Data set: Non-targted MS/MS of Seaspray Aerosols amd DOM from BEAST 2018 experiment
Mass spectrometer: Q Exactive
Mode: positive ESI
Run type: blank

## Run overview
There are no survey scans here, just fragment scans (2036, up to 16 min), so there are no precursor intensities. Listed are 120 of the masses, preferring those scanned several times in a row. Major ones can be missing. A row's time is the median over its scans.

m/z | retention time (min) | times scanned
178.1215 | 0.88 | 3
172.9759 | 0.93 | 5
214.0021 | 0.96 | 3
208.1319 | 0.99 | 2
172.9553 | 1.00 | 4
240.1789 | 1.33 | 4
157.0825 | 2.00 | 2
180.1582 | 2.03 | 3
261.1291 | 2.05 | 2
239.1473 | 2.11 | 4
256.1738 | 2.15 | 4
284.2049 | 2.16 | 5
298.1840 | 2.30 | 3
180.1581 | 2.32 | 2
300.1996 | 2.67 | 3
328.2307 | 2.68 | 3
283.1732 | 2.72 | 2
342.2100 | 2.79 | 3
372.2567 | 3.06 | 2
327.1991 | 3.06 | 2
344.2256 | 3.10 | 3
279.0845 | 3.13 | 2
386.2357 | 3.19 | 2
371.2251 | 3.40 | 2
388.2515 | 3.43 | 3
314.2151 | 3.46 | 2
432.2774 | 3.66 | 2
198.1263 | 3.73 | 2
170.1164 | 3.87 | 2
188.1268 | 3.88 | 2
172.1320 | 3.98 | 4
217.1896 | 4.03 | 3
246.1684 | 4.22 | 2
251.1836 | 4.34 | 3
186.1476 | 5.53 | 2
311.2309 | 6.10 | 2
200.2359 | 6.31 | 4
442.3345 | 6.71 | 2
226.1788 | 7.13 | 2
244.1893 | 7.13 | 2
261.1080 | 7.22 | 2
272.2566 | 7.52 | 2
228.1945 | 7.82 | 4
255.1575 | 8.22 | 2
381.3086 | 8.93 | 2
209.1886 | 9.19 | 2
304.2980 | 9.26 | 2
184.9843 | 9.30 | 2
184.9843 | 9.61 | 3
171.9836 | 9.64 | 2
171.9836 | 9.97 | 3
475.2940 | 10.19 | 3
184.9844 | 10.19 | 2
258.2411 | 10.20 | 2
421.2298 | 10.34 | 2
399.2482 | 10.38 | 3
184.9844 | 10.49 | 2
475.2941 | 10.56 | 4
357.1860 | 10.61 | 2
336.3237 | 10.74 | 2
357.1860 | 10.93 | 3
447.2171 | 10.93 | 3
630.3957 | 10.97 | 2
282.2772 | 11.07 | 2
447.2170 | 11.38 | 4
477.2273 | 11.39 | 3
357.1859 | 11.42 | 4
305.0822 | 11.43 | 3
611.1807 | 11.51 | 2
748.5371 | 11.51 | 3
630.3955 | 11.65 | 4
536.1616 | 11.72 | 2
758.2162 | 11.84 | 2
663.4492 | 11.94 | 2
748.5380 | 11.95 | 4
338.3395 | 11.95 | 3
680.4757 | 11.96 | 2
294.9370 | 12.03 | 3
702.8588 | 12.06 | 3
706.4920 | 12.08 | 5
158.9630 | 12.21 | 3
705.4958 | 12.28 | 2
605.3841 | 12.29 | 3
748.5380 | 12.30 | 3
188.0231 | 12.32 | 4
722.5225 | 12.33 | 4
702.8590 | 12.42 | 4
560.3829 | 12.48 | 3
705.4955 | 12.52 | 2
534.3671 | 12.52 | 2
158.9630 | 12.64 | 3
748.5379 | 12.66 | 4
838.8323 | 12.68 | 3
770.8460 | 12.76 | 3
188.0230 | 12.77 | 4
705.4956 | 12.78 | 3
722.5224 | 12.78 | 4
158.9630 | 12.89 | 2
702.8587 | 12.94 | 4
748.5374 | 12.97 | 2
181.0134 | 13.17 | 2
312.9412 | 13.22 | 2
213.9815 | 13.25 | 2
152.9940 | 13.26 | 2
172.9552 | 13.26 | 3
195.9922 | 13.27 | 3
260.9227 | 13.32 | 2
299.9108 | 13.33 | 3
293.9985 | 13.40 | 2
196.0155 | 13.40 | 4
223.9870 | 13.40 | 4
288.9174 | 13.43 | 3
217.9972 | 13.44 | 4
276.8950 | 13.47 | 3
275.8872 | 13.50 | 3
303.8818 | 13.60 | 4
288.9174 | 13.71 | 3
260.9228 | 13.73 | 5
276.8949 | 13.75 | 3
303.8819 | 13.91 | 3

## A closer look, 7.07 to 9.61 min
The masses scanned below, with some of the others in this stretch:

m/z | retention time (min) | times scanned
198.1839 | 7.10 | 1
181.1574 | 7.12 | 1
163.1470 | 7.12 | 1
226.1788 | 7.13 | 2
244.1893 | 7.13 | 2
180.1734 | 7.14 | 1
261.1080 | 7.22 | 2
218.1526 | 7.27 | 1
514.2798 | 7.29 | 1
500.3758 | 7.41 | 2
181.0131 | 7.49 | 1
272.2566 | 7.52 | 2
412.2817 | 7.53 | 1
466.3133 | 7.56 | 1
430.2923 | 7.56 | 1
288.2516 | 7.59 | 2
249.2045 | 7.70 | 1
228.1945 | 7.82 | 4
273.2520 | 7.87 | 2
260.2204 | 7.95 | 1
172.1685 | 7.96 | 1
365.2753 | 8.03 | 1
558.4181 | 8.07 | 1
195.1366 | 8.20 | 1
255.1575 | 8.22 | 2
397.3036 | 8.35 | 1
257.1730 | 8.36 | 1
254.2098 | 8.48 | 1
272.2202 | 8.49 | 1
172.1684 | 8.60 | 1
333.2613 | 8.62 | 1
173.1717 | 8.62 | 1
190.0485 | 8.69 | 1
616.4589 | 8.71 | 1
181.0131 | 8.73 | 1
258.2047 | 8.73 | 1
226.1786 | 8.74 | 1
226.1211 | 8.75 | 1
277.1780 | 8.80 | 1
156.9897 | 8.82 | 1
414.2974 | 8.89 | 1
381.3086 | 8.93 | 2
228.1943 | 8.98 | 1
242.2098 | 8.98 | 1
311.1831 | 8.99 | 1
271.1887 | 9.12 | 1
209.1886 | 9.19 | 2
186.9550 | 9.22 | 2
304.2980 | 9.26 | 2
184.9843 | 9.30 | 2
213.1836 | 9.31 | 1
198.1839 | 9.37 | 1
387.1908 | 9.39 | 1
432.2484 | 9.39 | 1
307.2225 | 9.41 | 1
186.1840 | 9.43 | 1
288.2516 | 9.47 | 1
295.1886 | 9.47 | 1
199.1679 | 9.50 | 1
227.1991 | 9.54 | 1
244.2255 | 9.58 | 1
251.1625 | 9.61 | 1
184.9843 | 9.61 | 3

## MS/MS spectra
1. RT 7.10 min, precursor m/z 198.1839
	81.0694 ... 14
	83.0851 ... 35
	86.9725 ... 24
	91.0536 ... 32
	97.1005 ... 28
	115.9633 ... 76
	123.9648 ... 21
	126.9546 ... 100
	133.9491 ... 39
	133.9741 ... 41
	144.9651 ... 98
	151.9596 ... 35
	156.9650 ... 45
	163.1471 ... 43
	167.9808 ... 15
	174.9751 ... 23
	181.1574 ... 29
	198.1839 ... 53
Ion formula probably C12H24NO+. Possibly formed in the source. Some main peaks are unassigned, so the spectrum may be mixed.

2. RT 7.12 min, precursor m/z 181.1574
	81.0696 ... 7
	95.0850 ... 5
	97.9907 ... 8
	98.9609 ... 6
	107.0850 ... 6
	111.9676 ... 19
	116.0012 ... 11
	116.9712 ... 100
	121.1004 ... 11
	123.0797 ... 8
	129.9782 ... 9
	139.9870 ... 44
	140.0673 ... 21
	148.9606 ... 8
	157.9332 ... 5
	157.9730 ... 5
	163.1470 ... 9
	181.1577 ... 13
Composition C12H21O+; not identified further. Some main peaks are unassigned, so the spectrum may be mixed.

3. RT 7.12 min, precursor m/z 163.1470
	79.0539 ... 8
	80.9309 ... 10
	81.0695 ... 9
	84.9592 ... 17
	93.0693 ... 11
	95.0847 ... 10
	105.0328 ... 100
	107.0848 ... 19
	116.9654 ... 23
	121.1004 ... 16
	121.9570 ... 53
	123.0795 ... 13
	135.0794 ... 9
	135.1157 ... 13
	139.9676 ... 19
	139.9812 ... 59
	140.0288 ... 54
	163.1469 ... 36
Composition C12H19+; not identified further. Possibly formed in the source. Some main peaks are unassigned, so the spectrum may be mixed.

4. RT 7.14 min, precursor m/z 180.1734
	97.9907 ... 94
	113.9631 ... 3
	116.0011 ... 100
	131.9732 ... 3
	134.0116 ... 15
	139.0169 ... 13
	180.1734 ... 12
Ion formula probably C12H22N+. Possibly formed in the source. Some main peaks are unassigned, so the spectrum may be mixed.

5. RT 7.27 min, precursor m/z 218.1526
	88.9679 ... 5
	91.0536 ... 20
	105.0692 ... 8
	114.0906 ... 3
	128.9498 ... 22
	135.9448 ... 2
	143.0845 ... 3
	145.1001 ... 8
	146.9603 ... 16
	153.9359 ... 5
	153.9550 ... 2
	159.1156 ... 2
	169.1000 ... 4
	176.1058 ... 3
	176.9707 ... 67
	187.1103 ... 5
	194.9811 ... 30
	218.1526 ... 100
Ion formula probably C14H20NO+. This spectrum alone may not be enough to confirm it. Some main peaks are unassigned, so the spectrum may be mixed.

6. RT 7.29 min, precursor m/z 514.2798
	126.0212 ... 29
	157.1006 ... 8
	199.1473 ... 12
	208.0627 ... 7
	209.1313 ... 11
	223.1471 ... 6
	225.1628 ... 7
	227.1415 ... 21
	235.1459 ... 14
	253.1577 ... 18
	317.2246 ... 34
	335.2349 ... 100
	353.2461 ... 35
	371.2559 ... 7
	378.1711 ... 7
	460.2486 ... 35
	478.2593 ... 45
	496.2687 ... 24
Tentatively 7-oxo-taurodeoxycholate, CC(CCC(=O)NCCS(=O)(=O)O)C1CCC2C3C(=O)CC4CC(O)CCC4(C)C3CC(O)C12C (C26H43NO7S, [M+H]+). (p = 0.53). Likely class: Steroids and steroid derivatives.
Fragment ions: 496.2687 C26H42NO6S+ (loss of H2O) | 478.2593 C26H40NO5S+ (loss of 2 H2O) | 460.2486 C26H38NO4S+ (loss of 3 H2O) | 371.2559 C24H35O3+ | 353.2461 C24H33O2+ | 335.2349 C24H31O+ | 317.2246 C24H29+ | 253.1577 C18H21O+ | 235.1459 C18H19+ | 227.1415 C16H19O+ | 225.1628 C17H21+ | 223.1471 C17H19+ | 209.1313 C16H17+ | 208.0627 C7H14NO4S+ | 199.1473 C15H19+ | 157.1006 C12H13+ | 126.0212 C2H8NO3S+
Possible structures for C26H43NO7S [M+H]+ (probability): 7-oxo-taurodeoxycholate, CC(CCC(=O)NCCS(=O)(=O)O)C1CCC2C3C(=O)CC4CC(O)CCC4(C)C3CC(O)C12C, p=53% | none of these, p=47%

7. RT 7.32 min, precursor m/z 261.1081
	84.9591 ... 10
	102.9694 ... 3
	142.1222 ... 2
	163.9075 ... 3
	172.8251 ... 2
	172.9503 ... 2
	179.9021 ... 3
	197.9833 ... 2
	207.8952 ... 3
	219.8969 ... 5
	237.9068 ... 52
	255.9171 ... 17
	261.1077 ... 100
Reads as inorganic or metal-containing ion. (p = 0.80)

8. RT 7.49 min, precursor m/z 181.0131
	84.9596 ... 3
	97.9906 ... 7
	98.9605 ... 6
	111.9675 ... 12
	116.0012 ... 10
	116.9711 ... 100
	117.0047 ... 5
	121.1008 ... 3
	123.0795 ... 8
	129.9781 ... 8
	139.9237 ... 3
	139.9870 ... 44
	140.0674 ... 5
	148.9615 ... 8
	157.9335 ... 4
Reads as inorganic or metal-containing ion. (p = 0.80)

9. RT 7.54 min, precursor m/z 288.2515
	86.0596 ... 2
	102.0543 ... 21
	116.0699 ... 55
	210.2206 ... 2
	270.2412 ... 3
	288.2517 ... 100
Tentatively 2-(dodecylamino)-3-hydroxybutanoic acid, CCCCCCCCCCCCNC(C(=O)O)C(C)O or a related isomer (C16H33NO3, [M+H]+). (p = 0.59).
Fragment ions: 288.2517 precursor | 270.2412 C16H32NO2+ (loss of H2O) | 116.0699 C5H10NO2+ | 102.0543 C4H8NO2+ | 86.0596 C4H8NO+

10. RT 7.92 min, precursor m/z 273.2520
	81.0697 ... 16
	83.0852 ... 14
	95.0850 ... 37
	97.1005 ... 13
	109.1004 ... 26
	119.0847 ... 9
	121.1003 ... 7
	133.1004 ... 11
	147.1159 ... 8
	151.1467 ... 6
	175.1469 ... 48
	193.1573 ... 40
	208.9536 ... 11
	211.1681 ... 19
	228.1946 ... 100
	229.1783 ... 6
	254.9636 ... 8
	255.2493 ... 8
Losses from the precursor: C2H7N to 228.1946. Candidate ion formulas, none certain: C15H33N2O2+, score 0.11.

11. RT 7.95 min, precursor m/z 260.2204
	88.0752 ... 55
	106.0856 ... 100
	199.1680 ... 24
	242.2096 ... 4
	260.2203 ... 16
Likely N,N-bis(2-hydroxyethyl)decanamide, CCCCCCCCCC(=O)N(CCO)CCO (C14H29NO3, [M+H]+). (p = 0.77). Likely class: Fatty Acyls.
Fragment ions: 260.2203 precursor | 199.1680 C12H23O2+ (loss of C2H7NO) | 106.0856 C4H12NO2+ | 88.0752 C4H10NO+
Possible structures for C14H29NO3 [M+H]+ (probability): N,N-bis(2-hydroxyethyl)decanamide, CCCCCCCCCC(=O)N(CCO)CCO, p=77% | none of these, p=23%

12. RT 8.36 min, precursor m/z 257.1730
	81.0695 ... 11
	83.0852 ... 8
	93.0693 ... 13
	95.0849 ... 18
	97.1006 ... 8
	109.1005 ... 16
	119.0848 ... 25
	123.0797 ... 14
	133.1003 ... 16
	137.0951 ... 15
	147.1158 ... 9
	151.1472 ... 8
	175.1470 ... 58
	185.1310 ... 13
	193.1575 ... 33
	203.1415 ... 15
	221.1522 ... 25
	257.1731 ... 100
Tentatively the lipid FA 14:2;O2 (C14H24O4, [M+H]+). (p = 0.66).
Fragment ions: 257.1731 precursor | 221.1522 C14H21O2+ (loss of 2 H2O) | 203.1415 C14H19O+ (loss of 3 H2O) | 193.1575 C13H21O+ (loss of CH2O2 + H2O) | 185.1310 C14H17+ | 175.1470 C13H19+ | 151.1472 C11H19+ | 147.1158 C11H15+ | 137.0951 C9H13O+ | 133.1003 C10H13+ | 123.0797 C8H11O+ | 119.0848 C9H11+ | 109.1005 C8H13+ | 97.1006 C7H13+ | 95.0849 C7H11+ | 93.0693 C7H9+ | 83.0852 C6H11+ | 81.0695 C6H9+

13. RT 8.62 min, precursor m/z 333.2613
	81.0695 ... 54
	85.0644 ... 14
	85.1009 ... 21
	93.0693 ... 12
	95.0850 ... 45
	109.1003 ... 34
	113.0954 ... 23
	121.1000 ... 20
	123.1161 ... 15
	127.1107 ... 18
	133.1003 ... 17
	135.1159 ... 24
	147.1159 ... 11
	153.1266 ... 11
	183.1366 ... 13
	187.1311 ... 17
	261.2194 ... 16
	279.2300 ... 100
C18H37O5+; most likely C18H36O5 as [M+H]+. No structure assigned. (p = 1.00). Likely class: Fatty Acyls.
Fragment ions: 279.2300 C18H31O2+ (loss of 3 H2O) | 261.2194 C18H29O+ | 187.1311 C10H19O3+ | 183.1366 C11H19O2+ | 153.1266 C10H17O+ | 147.1159 C11H15+ | 135.1159 C10H15+ | 133.1003 C10H13+ | 127.1107 C8H15O+ | 123.1161 C9H15+ | 121.1000 C9H13+ | 113.0954 C7H13O+ | 109.1003 C8H13+ | 95.0850 C7H11+ | 93.0693 C7H9+ | 85.1009 C6H13+ | 85.0644 C5H9O+ | 81.0695 C6H9+
Possible structures for C18H36O5 [M+H]+ (probability): 9,11,12-trihydroxyoctadecanoic acid, CCCCCCC(O)C(O)CC(O)CCCCCCCC(=O)O, p=9% | 10,11,12-trihydroxyoctadecanoic acid, CCCCCCC(O)C(O)C(O)CCCCCCCCC(=O)O, p=6% | 9,10,12-trihydroxyoctadecanoic acid, CCCCCCC(O)CC(O)C(O)CCCCCCCC(=O)O, p=5% | none of these, p=80%

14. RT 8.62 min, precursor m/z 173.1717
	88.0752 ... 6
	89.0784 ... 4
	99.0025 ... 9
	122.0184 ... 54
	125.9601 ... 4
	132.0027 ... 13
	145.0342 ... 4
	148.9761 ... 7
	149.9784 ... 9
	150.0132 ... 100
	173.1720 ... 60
Ion formula probably C10H22NO+. The selected precursor is its M+1 isotope peak.

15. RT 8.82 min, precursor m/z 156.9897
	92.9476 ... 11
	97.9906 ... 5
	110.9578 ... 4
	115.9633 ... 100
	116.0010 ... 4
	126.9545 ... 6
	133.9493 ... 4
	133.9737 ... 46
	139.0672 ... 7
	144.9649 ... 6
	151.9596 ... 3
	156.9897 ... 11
Reads as inorganic or metal-containing ion. (p = 0.80)

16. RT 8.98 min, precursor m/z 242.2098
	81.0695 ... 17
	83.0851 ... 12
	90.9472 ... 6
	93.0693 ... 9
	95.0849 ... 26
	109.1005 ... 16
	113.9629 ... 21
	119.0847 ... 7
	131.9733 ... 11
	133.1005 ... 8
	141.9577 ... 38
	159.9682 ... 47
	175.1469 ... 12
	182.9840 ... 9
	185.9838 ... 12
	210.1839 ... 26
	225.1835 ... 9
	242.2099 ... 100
Ion formula probably C14H28NO2+. (p = 0.69).
Fragment ions: 242.2099 precursor | 225.1835 C14H25O2+ (loss of NH3) | 210.1839 C13H24NO+ (loss of CH4O) | 175.1469 C13H19+ | 133.1005 C10H13+ | 119.0847 C9H11+ | 109.1005 C8H13+ | 95.0849 C7H11+ | 93.0693 C7H9+ | 83.0851 C6H11+ | 81.0695 C6H9+

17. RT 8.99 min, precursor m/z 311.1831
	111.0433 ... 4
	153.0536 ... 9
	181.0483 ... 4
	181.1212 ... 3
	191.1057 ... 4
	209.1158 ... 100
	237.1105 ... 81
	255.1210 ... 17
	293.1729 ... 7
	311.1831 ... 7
C17H27O5+; most likely C17H26O5 as [M+H]+. No structure assigned. (p = 0.83).
Fragment ions: 311.1831 precursor | 293.1729 C17H25O4+ (loss of H2O) | 255.1210 C13H19O5+ (loss of C4H8) | 237.1105 C13H17O4+ (loss of C4H10O) | 209.1158 C12H17O3+ | 191.1057 C12H15O2+ | 153.0536 C8H9O3+ | 111.0433 C6H7O2+

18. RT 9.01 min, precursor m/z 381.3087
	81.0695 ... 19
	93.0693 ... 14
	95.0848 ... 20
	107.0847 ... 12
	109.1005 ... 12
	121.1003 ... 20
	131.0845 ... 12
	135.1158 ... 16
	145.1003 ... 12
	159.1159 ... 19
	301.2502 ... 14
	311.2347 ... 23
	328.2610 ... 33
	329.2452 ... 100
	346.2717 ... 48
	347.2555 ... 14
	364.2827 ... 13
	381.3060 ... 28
Ion formula probably C22H41N2O3+. This spectrum alone may not be enough to confirm it. (p = 0.61).
Fragment ions: 381.3060 precursor | 364.2827 C22H38NO3+ (loss of NH3) | 346.2717 C22H36NO2+ (loss of H2O + NH3) | 328.2610 C22H34NO+ (loss of 2 H2O + NH3) | 301.2502 C21H33O+ | 159.1159 C12H15+ | 145.1003 C11H13+ | 135.1158 C10H15+ | 131.0845 C10H11+ | 121.1003 C9H13+ | 109.1005 C8H13+ | 107.0847 C8H11+ | 95.0848 C7H11+ | 93.0693 C7H9+ | 81.0695 C6H9+

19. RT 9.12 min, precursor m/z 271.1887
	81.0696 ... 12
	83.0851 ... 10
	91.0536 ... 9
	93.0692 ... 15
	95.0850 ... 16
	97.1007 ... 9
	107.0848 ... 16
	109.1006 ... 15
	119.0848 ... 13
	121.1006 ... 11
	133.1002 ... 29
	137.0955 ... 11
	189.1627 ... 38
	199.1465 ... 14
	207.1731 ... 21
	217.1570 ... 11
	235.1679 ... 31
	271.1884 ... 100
C15H27O4+; most likely C15H26O4 as [M+H]+. No structure assigned. (p = 0.86). Likely class: Fatty Acyls.
Fragment ions: 271.1884 precursor | 235.1679 C15H23O2+ (loss of 2 H2O) | 217.1570 C15H21O+ (loss of 3 H2O) | 207.1731 C14H23O+ (loss of CH2O2 + H2O) | 199.1465 C15H19+ | 189.1627 C14H21+ | 137.0955 C9H13O+ | 133.1002 C10H13+ | 121.1006 C9H13+ | 119.0848 C9H11+ | 109.1006 C8H13+ | 107.0848 C8H11+ | 97.1007 C7H13+ | 95.0850 C7H11+ | 93.0692 C7H9+ | 91.0536 C7H7+ | 83.0851 C6H11+ | 81.0696 C6H9+

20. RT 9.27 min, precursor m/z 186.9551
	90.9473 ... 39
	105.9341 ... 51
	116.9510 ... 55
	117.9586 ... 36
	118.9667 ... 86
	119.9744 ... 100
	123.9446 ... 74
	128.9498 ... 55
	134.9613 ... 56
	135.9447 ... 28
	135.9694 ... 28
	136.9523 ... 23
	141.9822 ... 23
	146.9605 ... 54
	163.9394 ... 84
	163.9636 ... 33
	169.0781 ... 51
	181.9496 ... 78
Reads as inorganic or metal-containing ion. (p = 0.80)

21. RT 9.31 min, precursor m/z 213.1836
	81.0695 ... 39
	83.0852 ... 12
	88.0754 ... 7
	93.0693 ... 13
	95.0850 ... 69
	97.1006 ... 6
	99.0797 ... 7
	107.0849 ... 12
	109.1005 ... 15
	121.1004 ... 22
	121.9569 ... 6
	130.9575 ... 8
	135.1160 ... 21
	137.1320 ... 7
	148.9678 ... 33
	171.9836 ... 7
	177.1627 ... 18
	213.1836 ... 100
C13H25O2+; most likely C13H24O2 as [M+H]+. No structure assigned. (p = 0.87).
Fragment ions: 213.1836 precursor | 177.1627 C13H21+ (loss of 2 H2O) | 137.1320 C10H17+ (loss of C3H8O2) | 135.1160 C10H15+ | 109.1005 C8H13+ | 107.0849 C8H11+ | 99.0797 C6H11O+ | 97.1006 C7H13+ | 95.0850 C7H11+ | 93.0693 C7H9+ | 83.0852 C6H11+ | 81.0695 C6H9+

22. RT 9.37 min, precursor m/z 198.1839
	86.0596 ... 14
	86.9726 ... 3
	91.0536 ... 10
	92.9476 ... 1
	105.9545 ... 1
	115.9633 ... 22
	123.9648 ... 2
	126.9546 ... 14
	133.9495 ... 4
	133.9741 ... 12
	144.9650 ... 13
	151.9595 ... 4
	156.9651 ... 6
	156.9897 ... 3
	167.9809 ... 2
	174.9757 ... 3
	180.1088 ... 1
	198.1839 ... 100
Ion formula probably C12H24NO+. This spectrum alone may not be enough to confirm it.

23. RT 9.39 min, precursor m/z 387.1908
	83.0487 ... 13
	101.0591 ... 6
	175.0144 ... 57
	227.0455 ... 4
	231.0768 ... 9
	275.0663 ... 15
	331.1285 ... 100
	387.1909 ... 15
Losses from the precursor: C4H8 to 331.1285. Candidate ion formulas, none certain: C19H32O6P+, score 0.58; C24H28NaO3+, score 0.08. Assuming C19H32O6P+: peaks explained: 331.1285 C15H24O6P+, 275.0663 C11H16O6P+, 231.0768 C10H16O4P+, 227.0455 C10H12O4P+, 175.0144 C6H8O4P+, 101.0591 C5H9O2+, 83.0487 C5H7O+.

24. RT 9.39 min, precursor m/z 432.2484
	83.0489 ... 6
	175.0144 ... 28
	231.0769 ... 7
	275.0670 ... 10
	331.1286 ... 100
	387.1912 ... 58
Losses from the precursor: C2H7N to 387.1912. Candidate ion formulas, none certain: C21H39NO6P+, score 0.58. If right, neutral C21H38NO6P, [M+H]+. Assuming C21H39NO6P+: fragment formulas: 387.1912 C19H32O6P+, 331.1286 C15H24O6P+, 275.0670 C11H16O6P+, 231.0769 C10H16O4P+, 175.0144 C6H8O4P+, 83.0489 C5H7O+.

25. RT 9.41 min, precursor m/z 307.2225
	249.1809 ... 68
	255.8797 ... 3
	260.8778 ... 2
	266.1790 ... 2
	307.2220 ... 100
C17H32NaO3+; most likely C17H32O3 as [M+Na]+. No structure assigned. (p = 0.70).
Fragment ions: 307.2220 precursor | 249.1809 C14H26NaO2+ (loss of C3H6O)
Possible structures for C17H32O3 [M+Na]+ (probability): 2-tetradecyloxirane-2-carboxylic acid, CCCCCCCCCCCCCCC1(C(=O)O)CO1, p=15% | 4-oxoheptadecanoic acid, CCCCCCCCCCCCCC(=O)CCC(=O)O, p=3% | none of these, p=82%

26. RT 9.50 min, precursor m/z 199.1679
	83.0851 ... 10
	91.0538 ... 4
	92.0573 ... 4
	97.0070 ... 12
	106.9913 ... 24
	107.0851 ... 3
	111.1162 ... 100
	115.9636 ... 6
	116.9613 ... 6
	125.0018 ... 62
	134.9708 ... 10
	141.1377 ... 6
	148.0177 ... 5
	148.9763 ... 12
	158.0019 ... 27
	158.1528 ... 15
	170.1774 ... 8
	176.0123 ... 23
Composition C12H23O2+; not identified further. Some main peaks are unassigned, so the spectrum may be mixed.

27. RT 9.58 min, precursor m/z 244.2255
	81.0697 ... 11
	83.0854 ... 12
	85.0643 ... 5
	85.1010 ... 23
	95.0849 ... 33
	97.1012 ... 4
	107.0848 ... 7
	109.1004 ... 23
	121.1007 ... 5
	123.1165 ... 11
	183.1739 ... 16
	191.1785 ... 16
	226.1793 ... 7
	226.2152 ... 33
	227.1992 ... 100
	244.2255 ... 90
Tentatively N-lauroylethanolamine, CCCCCCCCCCCC(=O)NCCO or a related isomer (C14H29NO2, [M+H]+). (p = 0.51). Likely class: Organonitrogen compounds.
Fragment ions: 244.2255 precursor | 227.1992 C14H27O2+ (loss of NH3) | 226.2152 C14H28NO+ (loss of H2O) | 191.1785 C14H23+ (loss of 2 H2O + NH3) | 183.1739 C12H23O+ (loss of C2H7NO) | 123.1165 C9H15+ | 121.1007 C9H13+ | 109.1004 C8H13+ | 107.0848 C8H11+ | 97.1012 C7H13+ | 95.0849 C7H11+ | 85.1010 C6H13+ | 85.0643 C5H9O+ | 83.0854 C6H11+ | 81.0697 C6H9+

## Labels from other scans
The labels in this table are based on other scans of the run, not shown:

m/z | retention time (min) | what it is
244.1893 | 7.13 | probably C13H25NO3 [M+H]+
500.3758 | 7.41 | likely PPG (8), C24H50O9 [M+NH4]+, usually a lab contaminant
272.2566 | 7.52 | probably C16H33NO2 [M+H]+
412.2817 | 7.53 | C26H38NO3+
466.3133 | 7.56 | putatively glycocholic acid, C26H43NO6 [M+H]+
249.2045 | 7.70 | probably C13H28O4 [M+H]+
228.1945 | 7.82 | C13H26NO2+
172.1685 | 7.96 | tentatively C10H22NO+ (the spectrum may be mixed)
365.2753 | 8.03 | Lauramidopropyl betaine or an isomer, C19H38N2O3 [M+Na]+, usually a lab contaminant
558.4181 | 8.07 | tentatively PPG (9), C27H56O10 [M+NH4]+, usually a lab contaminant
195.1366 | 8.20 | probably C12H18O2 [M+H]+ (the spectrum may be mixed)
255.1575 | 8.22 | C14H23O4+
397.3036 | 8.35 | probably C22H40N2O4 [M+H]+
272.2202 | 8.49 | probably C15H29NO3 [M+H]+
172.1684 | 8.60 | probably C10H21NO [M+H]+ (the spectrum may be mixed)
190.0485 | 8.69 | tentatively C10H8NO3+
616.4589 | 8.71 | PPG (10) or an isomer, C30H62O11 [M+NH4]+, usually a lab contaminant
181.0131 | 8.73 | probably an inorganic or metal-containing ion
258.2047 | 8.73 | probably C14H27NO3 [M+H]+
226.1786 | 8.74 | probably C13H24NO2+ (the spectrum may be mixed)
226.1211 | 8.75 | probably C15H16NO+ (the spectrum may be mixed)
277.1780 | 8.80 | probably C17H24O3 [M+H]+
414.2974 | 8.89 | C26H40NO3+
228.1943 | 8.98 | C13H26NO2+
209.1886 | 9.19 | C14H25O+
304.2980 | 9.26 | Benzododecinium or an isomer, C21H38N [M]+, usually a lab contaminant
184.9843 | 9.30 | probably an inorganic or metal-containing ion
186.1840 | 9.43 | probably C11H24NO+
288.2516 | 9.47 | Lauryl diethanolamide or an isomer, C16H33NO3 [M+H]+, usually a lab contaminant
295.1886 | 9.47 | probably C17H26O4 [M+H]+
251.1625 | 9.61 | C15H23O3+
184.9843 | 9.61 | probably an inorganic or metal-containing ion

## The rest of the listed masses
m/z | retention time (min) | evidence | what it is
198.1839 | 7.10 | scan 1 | tentatively C12H24NO+ (the spectrum may be mixed)
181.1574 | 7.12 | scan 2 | probably C12H21O+ (the spectrum may be mixed)
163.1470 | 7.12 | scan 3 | probably C12H19+ (the spectrum may be mixed)
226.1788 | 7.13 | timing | probably [M+H-H2O]+ of the molecule that gives 244.1893 (C13H25NO3)
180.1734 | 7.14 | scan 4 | tentatively C12H22N+ (the spectrum may be mixed)
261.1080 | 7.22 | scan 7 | probably an inorganic or metal-containing ion
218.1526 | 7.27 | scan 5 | tentatively C14H20NO+ (the spectrum may be mixed)
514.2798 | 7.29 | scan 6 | tentatively 7-oxo-taurodeoxycholate, C26H43NO7S [M+H]+
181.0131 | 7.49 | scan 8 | probably an inorganic or metal-containing ion
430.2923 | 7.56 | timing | probably [M+H-2H2O]+ of the molecule that gives 466.3133 (putatively glycocholic acid)
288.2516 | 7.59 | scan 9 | tentatively 2-(dodecylamino)-3-hydroxybutanoic acid or an isomer, C16H33NO3 [M+H]+
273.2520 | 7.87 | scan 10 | unlabelled
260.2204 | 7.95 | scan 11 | likely N,N-bis(2-hydroxyethyl)decanamide, C14H29NO3 [M+H]+, usually a lab contaminant
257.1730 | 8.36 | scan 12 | tentatively FA 14:2;O2, C14H24O4 [M+H]+
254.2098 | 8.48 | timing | probably [M+H-H2O]+ of the molecule that gives 272.2202 (C15H29NO3)
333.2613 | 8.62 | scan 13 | probably C18H36O5 [M+H]+
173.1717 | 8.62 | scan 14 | perhaps an isotope peak of C10H22NO+
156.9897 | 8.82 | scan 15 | probably an inorganic or metal-containing ion
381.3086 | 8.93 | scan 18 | tentatively C22H41N2O3+
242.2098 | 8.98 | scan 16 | tentatively C14H28NO2+
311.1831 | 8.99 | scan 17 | probably C17H26O5 [M+H]+
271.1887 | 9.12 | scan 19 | probably C15H26O4 [M+H]+
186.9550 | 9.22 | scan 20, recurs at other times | probably an inorganic or metal-containing ion (perhaps background, or a peak's tail)
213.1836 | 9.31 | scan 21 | probably C13H24O2 [M+H]+
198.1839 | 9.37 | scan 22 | tentatively C12H24NO+
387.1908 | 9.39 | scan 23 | unlabelled
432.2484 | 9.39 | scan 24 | unlabelled
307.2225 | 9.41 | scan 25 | probably C17H32O3 [M+Na]+
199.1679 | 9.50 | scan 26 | probably C12H23O2+ (the spectrum may be mixed)
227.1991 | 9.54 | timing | probably [M+H-NH3]+ of the molecule that gives 244.2255 (tentatively N-lauroylethanolamine or an isomer)
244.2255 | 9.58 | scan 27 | tentatively N-lauroylethanolamine or an isomer, C14H29NO2 [M+H]+

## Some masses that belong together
- At 7.13 min, 2 masses probably come from one molecule, C13H25NO3: 244.1893 [M+H]+ and 226.1788 [M+H-H2O]+.
- At 7.56 min, 2 masses probably come from one molecule, putatively glycocholic acid (C26H43NO6): 466.3133 [M+H]+ and 430.2923 [M+H-2H2O]+.
- At 8.49 min, 2 masses probably come from one molecule, C15H29NO3: 272.2202 [M+H]+ and 254.2098 [M+H-H2O]+.
- At 9.58 min, 2 masses probably come from one molecule, tentatively N-lauroylethanolamine or an isomer (C14H29NO2): 244.2255 [M+H]+ and 227.1991 [M+H-NH3]+.